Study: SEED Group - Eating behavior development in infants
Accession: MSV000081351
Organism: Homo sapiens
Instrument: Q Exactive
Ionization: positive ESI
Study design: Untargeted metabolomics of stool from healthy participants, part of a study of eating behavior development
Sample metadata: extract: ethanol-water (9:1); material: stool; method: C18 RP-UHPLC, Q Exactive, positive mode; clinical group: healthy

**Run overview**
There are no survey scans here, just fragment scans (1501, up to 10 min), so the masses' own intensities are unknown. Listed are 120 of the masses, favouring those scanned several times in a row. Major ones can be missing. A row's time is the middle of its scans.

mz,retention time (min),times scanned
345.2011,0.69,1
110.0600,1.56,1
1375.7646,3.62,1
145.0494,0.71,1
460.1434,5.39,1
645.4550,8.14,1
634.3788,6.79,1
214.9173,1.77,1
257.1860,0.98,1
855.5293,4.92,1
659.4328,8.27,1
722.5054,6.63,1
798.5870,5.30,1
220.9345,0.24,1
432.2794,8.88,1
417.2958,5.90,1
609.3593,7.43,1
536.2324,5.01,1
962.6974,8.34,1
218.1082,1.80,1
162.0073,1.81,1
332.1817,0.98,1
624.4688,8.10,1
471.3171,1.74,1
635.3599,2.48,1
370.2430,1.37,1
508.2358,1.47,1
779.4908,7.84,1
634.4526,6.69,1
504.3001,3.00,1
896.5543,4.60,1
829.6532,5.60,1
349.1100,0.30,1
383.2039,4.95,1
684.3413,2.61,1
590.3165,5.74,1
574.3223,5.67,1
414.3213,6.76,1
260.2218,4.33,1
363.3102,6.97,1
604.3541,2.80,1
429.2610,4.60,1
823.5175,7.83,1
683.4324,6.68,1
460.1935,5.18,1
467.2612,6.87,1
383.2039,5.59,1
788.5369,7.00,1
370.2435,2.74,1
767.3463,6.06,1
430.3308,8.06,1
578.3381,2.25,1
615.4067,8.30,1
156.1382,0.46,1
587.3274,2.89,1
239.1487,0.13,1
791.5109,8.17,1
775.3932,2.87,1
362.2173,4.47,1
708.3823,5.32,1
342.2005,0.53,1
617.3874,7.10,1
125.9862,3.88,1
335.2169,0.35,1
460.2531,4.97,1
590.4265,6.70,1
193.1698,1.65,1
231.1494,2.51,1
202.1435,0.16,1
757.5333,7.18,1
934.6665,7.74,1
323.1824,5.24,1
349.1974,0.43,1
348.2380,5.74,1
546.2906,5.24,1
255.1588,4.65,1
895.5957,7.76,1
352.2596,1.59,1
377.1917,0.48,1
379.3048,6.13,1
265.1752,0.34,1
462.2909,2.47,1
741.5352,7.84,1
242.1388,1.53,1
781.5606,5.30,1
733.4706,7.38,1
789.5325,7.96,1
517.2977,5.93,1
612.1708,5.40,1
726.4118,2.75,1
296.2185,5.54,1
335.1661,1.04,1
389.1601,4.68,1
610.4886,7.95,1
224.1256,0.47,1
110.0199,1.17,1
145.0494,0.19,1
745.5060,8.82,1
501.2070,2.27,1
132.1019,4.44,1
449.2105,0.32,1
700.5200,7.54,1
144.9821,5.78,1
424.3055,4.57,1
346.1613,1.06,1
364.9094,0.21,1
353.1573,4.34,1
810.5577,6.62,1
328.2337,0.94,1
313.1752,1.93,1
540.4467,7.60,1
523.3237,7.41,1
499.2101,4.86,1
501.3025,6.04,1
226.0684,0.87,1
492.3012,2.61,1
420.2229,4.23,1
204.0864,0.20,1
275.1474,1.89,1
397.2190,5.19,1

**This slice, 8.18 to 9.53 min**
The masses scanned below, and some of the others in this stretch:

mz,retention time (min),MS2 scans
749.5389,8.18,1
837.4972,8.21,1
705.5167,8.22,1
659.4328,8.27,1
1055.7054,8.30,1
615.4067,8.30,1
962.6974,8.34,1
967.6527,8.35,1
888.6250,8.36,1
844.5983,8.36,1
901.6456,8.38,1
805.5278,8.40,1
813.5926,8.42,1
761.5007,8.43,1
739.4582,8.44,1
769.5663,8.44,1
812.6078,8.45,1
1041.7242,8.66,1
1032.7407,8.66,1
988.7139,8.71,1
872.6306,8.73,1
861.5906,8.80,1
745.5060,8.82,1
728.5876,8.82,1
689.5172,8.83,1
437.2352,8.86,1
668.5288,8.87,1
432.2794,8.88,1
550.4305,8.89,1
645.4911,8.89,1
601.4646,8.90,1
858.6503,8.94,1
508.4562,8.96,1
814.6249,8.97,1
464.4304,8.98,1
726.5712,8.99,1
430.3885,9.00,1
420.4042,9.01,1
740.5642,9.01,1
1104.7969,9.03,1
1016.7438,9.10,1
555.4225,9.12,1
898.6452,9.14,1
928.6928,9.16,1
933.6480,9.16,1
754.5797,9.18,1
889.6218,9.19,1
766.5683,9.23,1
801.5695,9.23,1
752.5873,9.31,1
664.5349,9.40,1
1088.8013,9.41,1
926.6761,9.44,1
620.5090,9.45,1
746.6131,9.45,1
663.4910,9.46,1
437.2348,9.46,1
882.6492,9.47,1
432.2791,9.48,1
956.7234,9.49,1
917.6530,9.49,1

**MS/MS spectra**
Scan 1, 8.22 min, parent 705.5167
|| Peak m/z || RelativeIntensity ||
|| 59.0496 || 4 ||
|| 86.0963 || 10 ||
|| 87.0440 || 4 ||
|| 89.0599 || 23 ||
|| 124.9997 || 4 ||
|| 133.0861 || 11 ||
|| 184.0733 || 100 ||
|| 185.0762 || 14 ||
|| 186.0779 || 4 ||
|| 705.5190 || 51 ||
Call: Ranked ion formulas (unconfirmed): C37H74N2O8P+ 0.52. If right, neutral C37H73N2O8P, [M+H]+. Under C37H74N2O8P+: assigned product ions: 184.0733 C5H15NO4P+, 124.9997 C2H6O4P+, 86.0963 C5H12N+.

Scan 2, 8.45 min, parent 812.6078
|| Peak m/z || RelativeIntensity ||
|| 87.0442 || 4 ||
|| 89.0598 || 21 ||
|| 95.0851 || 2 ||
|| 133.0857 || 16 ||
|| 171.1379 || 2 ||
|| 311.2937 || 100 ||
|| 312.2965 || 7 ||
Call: Low-mass fragments fit 89.0598 C4H9O2+. Often a marker: 89.0598 (polyethylene glycol unit); isomers are possible.

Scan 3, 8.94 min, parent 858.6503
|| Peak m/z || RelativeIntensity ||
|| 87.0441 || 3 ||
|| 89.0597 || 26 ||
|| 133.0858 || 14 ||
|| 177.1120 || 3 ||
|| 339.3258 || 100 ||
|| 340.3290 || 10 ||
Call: Ion C44H92NO14+, likely [M+NH4]+ of C44H88O14; structure open. Confidence 0.88.
Candidates for C44H88O14 [M+NH4]+, with the chance of each: 0.18 CCCCCCCCCCCCCCCCCCCC(=O)OCCOCCOCCOCCOCCOCCOCCOCCOCCOCCOCCOCCO (in silico) | 0.03 CCCCCCCCC=CCCCCCCCCOCCOCCOCCOCCOCCOCCOCCOCCOCCOCCOCCOCCOCCO (in silico) | 0.79 not listed
Annotated peaks: 339.3258 C22H43O2+ | 89.0597 C4H9O2+

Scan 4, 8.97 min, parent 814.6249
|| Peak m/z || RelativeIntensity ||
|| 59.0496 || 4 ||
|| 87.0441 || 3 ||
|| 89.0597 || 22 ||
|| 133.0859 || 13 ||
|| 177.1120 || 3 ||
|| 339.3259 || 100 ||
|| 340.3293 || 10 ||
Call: Ion C42H88NO13+, likely [M+NH4]+ of C42H84O13; structure open. Confidence 0.84.
Candidates for C42H84O13 [M+NH4]+, with the chance of each: 0.19 CCCCCCCCCCCCCCCCCCCC(=O)OCCOCCOCCOCCOCCOCCOCCOCCOCCOCCOCCO (in silico) | 0.81 not listed
Annotated peaks: 339.3259 C22H43O2+ | 89.0597 C4H9O2+ | 59.0496 C3H7O+

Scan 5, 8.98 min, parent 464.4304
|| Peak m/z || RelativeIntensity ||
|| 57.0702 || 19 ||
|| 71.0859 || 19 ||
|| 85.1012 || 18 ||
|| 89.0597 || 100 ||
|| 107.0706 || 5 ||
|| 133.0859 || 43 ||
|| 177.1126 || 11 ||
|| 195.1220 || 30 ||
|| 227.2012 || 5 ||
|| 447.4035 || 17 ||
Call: [M+NH4]+ of C26H54O5; a weak lead is 2-[2-[2-(2-octadecoxyethoxy)ethoxy]ethoxy]ethanol, CCCCCCCCCCCCCCCCCCOCCOCCOCCOCCO or something close to it. Confidence 0.68.
Annotated peaks: 447.4035 C26H55O5+ (loss of NH3) | 227.2012 C14H27O2+ | 195.1220 C8H19O5+ | 107.0706 C4H11O3+ | 85.1012 C6H13+ | 71.0859 C5H11+ | 57.0702 C4H9+

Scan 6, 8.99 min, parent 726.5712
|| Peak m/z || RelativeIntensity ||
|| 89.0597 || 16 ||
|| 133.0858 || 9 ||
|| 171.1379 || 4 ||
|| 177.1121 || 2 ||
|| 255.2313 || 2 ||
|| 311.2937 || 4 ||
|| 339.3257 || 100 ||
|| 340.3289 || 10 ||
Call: Ion C38H80NO11+, likely [M+NH4]+ of C38H76O11; structure open. Confidence 0.75.
Candidates for C38H76O11 [M+NH4]+, with the chance of each: 0.23 CCCCCCCCC=CCCCCCCCCOCCOCCOCCOCCOCCOCCOCCOCCOCCOCCO | 0.11 CCCCCCCCCCCCCCCCCCCC(=O)OCCOCCOCCOCCOCCOCCOCCOCCOCCO (in silico) | 0.66 not listed
Annotated peaks: 339.3257 C22H43O2+

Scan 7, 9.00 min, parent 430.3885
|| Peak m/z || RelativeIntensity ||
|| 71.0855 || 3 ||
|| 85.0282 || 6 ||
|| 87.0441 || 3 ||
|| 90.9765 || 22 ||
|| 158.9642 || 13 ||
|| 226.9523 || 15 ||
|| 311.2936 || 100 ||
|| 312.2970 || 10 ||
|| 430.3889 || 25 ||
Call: [M]+ of C25H52NO4; a weak lead is bis(2-hydroxyethyl)-methyl-(2-octadecanoyloxyethyl)azanium, CCCCCCCCCCCCCCCCCC(=O)OCC[N+](C)(CCO)CCO or something close to it. Confidence 0.58.
Annotated peaks: 430.3889 C25H52NO4+ precursor | 311.2936 C20H39O2+ | 85.0282 C4H5O2+

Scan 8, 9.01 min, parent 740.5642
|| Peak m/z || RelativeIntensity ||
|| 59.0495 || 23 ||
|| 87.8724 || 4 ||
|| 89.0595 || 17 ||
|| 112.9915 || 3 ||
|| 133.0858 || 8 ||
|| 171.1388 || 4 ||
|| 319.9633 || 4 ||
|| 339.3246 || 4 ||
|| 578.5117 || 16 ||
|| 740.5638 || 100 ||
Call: A weak lead: HexCer 34:0;O3, C40H79NO9, [M+Na]+. This ion alone may not settle the call. Confidence 0.59.
Annotated peaks: 740.5638 C40H79NNaO9+ precursor | 578.5117 C34H69NNaO4+ | 339.3246 C22H43O2+ | 171.1388 C10H19O2+ | 59.0495 C3H7O+

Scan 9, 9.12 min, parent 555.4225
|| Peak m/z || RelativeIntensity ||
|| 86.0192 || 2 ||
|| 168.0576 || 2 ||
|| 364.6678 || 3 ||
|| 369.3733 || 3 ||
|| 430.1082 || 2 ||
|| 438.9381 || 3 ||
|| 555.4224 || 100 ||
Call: Ion formula probably C30H60NaO7+. This ion alone may not settle the call.

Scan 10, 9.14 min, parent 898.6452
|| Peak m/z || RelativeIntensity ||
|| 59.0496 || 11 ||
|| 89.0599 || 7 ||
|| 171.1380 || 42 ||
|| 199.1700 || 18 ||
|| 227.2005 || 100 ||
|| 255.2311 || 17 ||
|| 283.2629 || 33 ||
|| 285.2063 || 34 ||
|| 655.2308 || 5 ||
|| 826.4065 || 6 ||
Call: Ion formula probably C46H92NO15+. Confidence 0.68.
Annotated peaks: 285.2063 C16H29O4+ | 283.2629 C18H35O2+ | 255.2311 C16H31O2+ | 227.2005 C14H27O2+ | 199.1700 C12H23O2+ | 171.1380 C10H19O2+ | 89.0599 C4H9O2+ | 59.0496 C3H7O+

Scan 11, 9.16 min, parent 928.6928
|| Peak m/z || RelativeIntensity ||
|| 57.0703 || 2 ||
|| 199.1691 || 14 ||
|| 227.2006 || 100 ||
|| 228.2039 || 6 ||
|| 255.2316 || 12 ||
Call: [M+NH4]+ of C48H94O15; a weak lead is CCCCCCCCCCCC(=O)OCCOCCOCCOCCOCCOCCOCCOCCOCCOCCOCCOCCOC(=O)CCCCCCCCCCC or something close to it. Confidence 0.54.
Annotated peaks: 255.2316 C16H31O2+ | 227.2006 C14H27O2+ | 199.1691 C12H23O2+

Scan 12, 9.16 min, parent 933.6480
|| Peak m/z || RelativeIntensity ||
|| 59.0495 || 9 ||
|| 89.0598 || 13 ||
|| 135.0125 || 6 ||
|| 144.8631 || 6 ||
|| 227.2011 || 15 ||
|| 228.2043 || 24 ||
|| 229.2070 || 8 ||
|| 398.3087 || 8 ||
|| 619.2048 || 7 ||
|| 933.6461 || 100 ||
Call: Comes out with scan 11, and the two masses fit one molecule, C48H94O15, as [M+NH4]+ there and [M+Na]+ here. The ion is then C48H94NaO15+.

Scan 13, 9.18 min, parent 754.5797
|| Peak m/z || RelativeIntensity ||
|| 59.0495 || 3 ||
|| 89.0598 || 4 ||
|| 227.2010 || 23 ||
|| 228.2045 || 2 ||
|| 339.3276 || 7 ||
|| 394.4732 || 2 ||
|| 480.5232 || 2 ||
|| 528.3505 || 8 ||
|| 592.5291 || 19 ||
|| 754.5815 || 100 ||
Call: A weak lead: HexCer 35:0;O3, C41H81NO9, [M+Na]+. Confidence 0.51.
Annotated peaks: 754.5815 C41H81NNaO9+ precursor | 528.3505 C26H51NNaO8+ | 227.2010 C14H27O2+ | 59.0495 C3H7O+

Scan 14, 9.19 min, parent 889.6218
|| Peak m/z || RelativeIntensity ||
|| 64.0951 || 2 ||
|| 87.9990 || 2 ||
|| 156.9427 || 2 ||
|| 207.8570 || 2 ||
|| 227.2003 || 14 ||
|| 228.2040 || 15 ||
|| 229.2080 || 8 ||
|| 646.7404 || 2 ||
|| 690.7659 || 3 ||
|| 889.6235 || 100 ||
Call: Ion formula probably C46H90NaO14+. This scan alone may not settle the call.

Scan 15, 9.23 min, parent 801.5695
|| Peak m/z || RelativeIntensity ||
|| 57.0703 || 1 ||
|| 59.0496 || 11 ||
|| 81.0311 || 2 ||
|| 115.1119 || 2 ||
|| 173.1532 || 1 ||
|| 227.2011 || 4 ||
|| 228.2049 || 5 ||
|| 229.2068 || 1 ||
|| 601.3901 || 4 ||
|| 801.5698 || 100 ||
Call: [M+Na]+ of C42H82O12; a weak lead is CCCCCCCCCCCCCCCC(=O)OCCOCCOCCOCCOCCOCCOCCOCCOCCOC(=O)CCCCCCC or something close to it. This ion alone may not settle the call. Confidence 0.50.
Annotated peaks: 801.5698 C42H82NaO12+ precursor | 601.3901 C30H58NaO10+ | 227.2011 C14H27O2+ | 173.1532 C10H21O2+ | 115.1119 C7H15O+ | 81.0311 C3H6NaO+ | 59.0496 C3H7O+ | 57.0703 C4H9+

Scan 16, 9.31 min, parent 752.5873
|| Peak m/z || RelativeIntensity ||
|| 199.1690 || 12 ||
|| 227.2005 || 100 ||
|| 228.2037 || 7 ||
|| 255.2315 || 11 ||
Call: [M+NH4]+ of C40H78O11; a weak lead is CCCCCCCCCCCC(=O)OCCOCCOCCOCCOCCOCCOCCOCCOC(=O)CCCCCCCCCCC or something close to it. Confidence 0.52. Class: Glycerolipids.
Annotated peaks: 255.2315 C16H31O2+ | 227.2005 C14H27O2+ | 199.1690 C12H23O2+

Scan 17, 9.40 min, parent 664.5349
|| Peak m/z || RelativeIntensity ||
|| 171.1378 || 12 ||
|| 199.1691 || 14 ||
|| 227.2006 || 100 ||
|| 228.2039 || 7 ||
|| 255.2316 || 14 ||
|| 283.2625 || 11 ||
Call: [M+NH4]+ of C36H70O9; a weak lead is CCCCCCCCCCCCCCCC(=O)OCCOCCOCCOCCOCCOCCOC(=O)CCCCCCC or something close to it. Confidence 0.52.
Candidates for C36H70O9 [M+NH4]+, with the chance of each: 0.29 CCCCCCCCCCCCCCCC(=O)OCCOCCOCCOCCOCCOCCOC(=O)CCCCCCC | 0.28 CCCCCCCCCCCC(=O)OCCOCCOCCOCCOCCOCCOC(=O)CCCCCCCCCCC | 0.04 CCCCCCCCCCCCCC(=O)OCCOCCOCCOCCOCCOCCOC(=O)CCCCCCCCC (in silico) | 0.39 not listed
Annotated peaks: 283.2625 C18H35O2+ | 255.2316 C16H31O2+ | 227.2006 C14H27O2+ | 199.1691 C12H23O2+ | 171.1378 C10H19O2+

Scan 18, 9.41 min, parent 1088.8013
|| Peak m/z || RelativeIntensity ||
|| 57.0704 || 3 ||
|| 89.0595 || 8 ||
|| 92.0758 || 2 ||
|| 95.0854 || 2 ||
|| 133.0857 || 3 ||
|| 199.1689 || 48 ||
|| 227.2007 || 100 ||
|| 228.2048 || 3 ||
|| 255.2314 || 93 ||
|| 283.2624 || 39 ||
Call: Ion formula probably C56H114NO18+. Confidence 0.58.
Candidates for C56H110O18 [M+NH4]+, with the chance of each: 0.18 CCCCCCCCCCCCCC(=O)OCCOCCOCCOCCOCCOCCOCCOCCOCCOCCOCCOCCOCCOCCOCCOC(=O)CCCCCCCCCCC (in silico) | 0.82 not listed
Annotated peaks: 283.2624 C18H35O2+ | 255.2314 C16H31O2+ | 227.2007 C14H27O2+ | 199.1689 C12H23O2+ | 89.0595 C4H9O2+

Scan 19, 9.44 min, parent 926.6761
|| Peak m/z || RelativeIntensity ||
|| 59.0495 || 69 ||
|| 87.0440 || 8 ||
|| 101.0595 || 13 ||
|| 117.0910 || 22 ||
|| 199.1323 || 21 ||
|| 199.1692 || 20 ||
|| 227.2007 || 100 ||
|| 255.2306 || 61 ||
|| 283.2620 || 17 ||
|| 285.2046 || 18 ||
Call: Low-mass fragments fit 117.0910 C6H13O2+, 101.0595 C5H9O2+, 87.0440 C4H7O2+, 59.0495 C3H7O+.

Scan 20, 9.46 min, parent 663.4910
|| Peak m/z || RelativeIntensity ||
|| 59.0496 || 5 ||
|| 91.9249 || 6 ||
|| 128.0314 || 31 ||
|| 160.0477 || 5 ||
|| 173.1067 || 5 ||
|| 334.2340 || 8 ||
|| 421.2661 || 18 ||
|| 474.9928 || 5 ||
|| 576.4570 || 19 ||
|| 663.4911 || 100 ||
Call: [M+Na]+ of C36H68N2O7; a weak lead is Topostin D (D640), CCCCCCCCCCCCCC(CC(=O)NCC(=O)NC(CO)C(=O)O)OC(=O)CCCCCCCCCCCC(C)C or something close to it. Confidence 0.52. Class: Carboxylic acids and derivatives.
Annotated peaks: 663.4911 C36H68N2NaO7+ precursor | 576.4570 C33H63NNaO5+ (loss of C3H5NO2) | 421.2661 C21H38N2NaO5+ | 334.2340 C18H33NNaO3+ | 173.1067 C11H13N2+ | 128.0314 C3H7NNaO3+ | 59.0496 C3H7O+

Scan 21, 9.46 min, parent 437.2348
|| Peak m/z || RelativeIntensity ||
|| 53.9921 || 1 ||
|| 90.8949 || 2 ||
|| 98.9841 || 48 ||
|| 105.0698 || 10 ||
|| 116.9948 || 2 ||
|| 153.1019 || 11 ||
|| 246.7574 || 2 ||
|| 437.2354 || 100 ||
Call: [M+Na]+ of C18H38O10, probably Nonaethylene glycol, OCCOCCOCCOCCOCCOCCOCCOCCOCCO. This ion alone may not settle the call. Confidence 0.82.
Annotated peaks: 437.2354 C18H38NaO10+ precursor | 105.0698 C8H9+

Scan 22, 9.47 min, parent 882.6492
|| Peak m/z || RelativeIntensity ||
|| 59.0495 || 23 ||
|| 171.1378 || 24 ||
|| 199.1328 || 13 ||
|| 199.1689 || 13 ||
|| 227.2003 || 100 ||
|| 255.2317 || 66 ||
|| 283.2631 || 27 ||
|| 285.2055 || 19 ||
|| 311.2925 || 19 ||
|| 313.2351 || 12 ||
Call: Low-mass fragments fit 171.1378 C10H19O2+, 59.0495 C3H7O+.

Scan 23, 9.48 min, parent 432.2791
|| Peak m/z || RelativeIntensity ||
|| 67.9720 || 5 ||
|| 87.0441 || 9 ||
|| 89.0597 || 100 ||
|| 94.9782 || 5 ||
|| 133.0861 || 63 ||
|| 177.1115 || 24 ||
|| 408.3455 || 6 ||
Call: Elutes with scan 21, and the two masses fit one molecule, C18H38O10, as [M+Na]+ there and [M+NH4]+ here. [M+NH4]+ of C18H38O10, probably Nonaethylene glycol, OCCOCCOCCOCCOCCOCCOCCOCCOCCO. Confidence 0.86. Class: Organooxygen compounds.
Candidates for C18H38O10 [M+NH4]+, with the chance of each: 0.86 Nonaethylene glycol, OCCOCCOCCOCCOCCOCCOCCOCCOCCO | 0.14 not listed
Annotated peaks: 177.1115 C8H17O4+ from *CCOCCOCCOCCO | 89.0597 C4H9O2+ from *CCOCCO | 87.0441 C4H7O2+

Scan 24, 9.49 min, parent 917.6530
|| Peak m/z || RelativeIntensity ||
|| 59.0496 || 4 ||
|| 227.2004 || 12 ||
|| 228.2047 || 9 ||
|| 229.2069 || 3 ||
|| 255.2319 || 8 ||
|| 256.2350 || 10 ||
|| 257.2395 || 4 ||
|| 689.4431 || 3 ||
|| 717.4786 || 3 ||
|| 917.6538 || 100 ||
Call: Low-mass fragments fit 59.0496 C3H7O+.

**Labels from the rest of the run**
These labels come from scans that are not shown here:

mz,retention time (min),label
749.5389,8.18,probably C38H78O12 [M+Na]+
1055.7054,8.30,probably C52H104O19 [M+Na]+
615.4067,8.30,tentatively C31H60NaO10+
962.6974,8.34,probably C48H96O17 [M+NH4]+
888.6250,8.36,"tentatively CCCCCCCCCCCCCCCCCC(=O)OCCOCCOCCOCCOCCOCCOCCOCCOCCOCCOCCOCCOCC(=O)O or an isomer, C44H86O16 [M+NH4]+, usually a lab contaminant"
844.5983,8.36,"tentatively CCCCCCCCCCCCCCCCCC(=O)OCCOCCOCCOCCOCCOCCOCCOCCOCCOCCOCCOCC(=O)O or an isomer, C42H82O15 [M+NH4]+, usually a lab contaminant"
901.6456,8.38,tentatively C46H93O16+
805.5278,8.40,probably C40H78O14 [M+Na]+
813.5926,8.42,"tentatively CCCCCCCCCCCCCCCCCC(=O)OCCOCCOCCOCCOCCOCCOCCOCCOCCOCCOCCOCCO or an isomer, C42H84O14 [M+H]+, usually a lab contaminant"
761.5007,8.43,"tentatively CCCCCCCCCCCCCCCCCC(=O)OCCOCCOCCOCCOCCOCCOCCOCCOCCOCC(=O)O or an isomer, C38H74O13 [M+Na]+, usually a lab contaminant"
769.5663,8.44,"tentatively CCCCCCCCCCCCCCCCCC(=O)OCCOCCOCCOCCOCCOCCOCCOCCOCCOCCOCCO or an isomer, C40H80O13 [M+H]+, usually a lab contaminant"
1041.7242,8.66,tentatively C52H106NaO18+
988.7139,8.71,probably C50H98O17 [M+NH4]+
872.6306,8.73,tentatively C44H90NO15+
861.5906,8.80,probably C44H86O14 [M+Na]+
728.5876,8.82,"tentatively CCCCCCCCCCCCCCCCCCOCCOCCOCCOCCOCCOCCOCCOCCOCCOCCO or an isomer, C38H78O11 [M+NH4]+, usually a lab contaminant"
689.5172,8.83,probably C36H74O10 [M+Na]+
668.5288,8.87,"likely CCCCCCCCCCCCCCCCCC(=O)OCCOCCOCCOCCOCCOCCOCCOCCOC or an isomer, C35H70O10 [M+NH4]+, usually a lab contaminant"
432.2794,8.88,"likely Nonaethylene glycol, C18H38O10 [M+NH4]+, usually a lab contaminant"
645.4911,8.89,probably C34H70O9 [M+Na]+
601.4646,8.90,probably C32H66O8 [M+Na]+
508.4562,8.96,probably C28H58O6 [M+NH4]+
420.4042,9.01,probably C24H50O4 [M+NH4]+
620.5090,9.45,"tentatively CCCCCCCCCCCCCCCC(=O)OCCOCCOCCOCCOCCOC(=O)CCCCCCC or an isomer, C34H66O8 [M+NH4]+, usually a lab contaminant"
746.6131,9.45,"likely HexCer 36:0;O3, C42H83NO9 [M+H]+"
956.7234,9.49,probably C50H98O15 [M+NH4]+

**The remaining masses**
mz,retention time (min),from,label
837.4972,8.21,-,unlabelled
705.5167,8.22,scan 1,unlabelled
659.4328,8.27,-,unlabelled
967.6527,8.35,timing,probably [M+Na]+ of the molecule that gives 962.6974 (C48H96O17)
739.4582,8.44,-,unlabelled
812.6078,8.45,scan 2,unlabelled
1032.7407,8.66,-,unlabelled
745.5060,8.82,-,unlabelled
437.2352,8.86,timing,"probably [M+Na]+ of the molecule that gives 432.2794 (likely Nonaethylene glycol), usually a lab contaminant"
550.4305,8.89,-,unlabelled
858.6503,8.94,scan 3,probably C44H88O14 [M+NH4]+
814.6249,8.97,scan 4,probably C42H84O13 [M+NH4]+
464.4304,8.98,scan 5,"tentatively 2-[2-[2-(2-octadecoxyethoxy)ethoxy]ethoxy]ethanol or an isomer, C26H54O5 [M+NH4]+, usually a lab contaminant"
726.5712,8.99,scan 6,probably C38H76O11 [M+NH4]+
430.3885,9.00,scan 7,"tentatively bis(2-hydroxyethyl)-methyl-(2-octadecanoyloxyethyl)azanium or an isomer, C25H52NO4 [M]+, usually a lab contaminant"
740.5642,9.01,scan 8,"tentatively HexCer 34:0;O3, C40H79NO9 [M+Na]+"
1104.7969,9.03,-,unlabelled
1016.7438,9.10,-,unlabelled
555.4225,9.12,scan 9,tentatively C30H60NaO7+
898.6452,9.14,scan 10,tentatively C46H92NO15+
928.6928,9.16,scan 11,"tentatively CCCCCCCCCCCC(=O)OCCOCCOCCOCCOCCOCCOCCOCCOCCOCCOCCOCCOC(=O)CCCCCCCCCCC or an isomer, C48H94O15 [M+NH4]+, usually a lab contaminant"
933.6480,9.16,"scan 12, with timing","probably [M+Na]+ of the molecule that gives 928.6928 (C48H94O15), usually a lab contaminant"
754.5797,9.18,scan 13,"tentatively HexCer 35:0;O3, C41H81NO9 [M+Na]+"
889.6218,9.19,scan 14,tentatively C46H90NaO14+
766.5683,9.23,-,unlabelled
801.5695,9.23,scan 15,"tentatively CCCCCCCCCCCCCCCC(=O)OCCOCCOCCOCCOCCOCCOCCOCCOCCOC(=O)CCCCCCC or an isomer, C42H82O12 [M+Na]+, usually a lab contaminant"
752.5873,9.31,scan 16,"tentatively CCCCCCCCCCCC(=O)OCCOCCOCCOCCOCCOCCOCCOCCOC(=O)CCCCCCCCCCC or an isomer, C40H78O11 [M+NH4]+, usually a lab contaminant"
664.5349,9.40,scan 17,"tentatively CCCCCCCCCCCCCCCC(=O)OCCOCCOCCOCCOCCOCCOC(=O)CCCCCCC or an isomer, C36H70O9 [M+NH4]+, usually a lab contaminant"
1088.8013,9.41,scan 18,tentatively C56H114NO18+
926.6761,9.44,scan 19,unlabelled
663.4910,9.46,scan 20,"tentatively Topostin D (D640) or an isomer, C36H68N2O7 [M+Na]+"
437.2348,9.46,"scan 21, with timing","probably [M+Na]+ of the molecule that gives 432.2791 (likely Nonaethylene glycol), usually a lab contaminant"
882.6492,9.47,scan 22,unlabelled
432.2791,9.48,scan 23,"likely Nonaethylene glycol, C18H38O10 [M+NH4]+, usually a lab contaminant"
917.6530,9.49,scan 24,unlabelled

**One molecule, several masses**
- At 8.34 min, 2 masses probably come from one molecule, C48H96O17: 962.6974 [M+NH4]+ and 967.6527 [M+Na]+.
- At 8.88 min, 2 masses probably come from one molecule, likely Nonaethylene glycol (C18H38O10), usually a lab contaminant: 432.2794 [M+NH4]+ and 437.2352 [M+Na]+.
- At 9.16 min, 2 masses probably come from one molecule, tentatively CCCCCCCCCCCC(=O)OCCOCCOCCOCCOCCOCCOCCOCCOCCOCCOCCOCCOC(=O)CCCCCCCCCCC or an isomer (C48H94O15), usually a lab contaminant: 928.6928 [M+NH4]+ and 933.6480 [M+Na]+.
- At 9.48 min, 2 masses probably come from one molecule, likely Nonaethylene glycol (C18H38O10), usually a lab contaminant: 432.2791 [M+NH4]+ and 437.2348 [M+Na]+.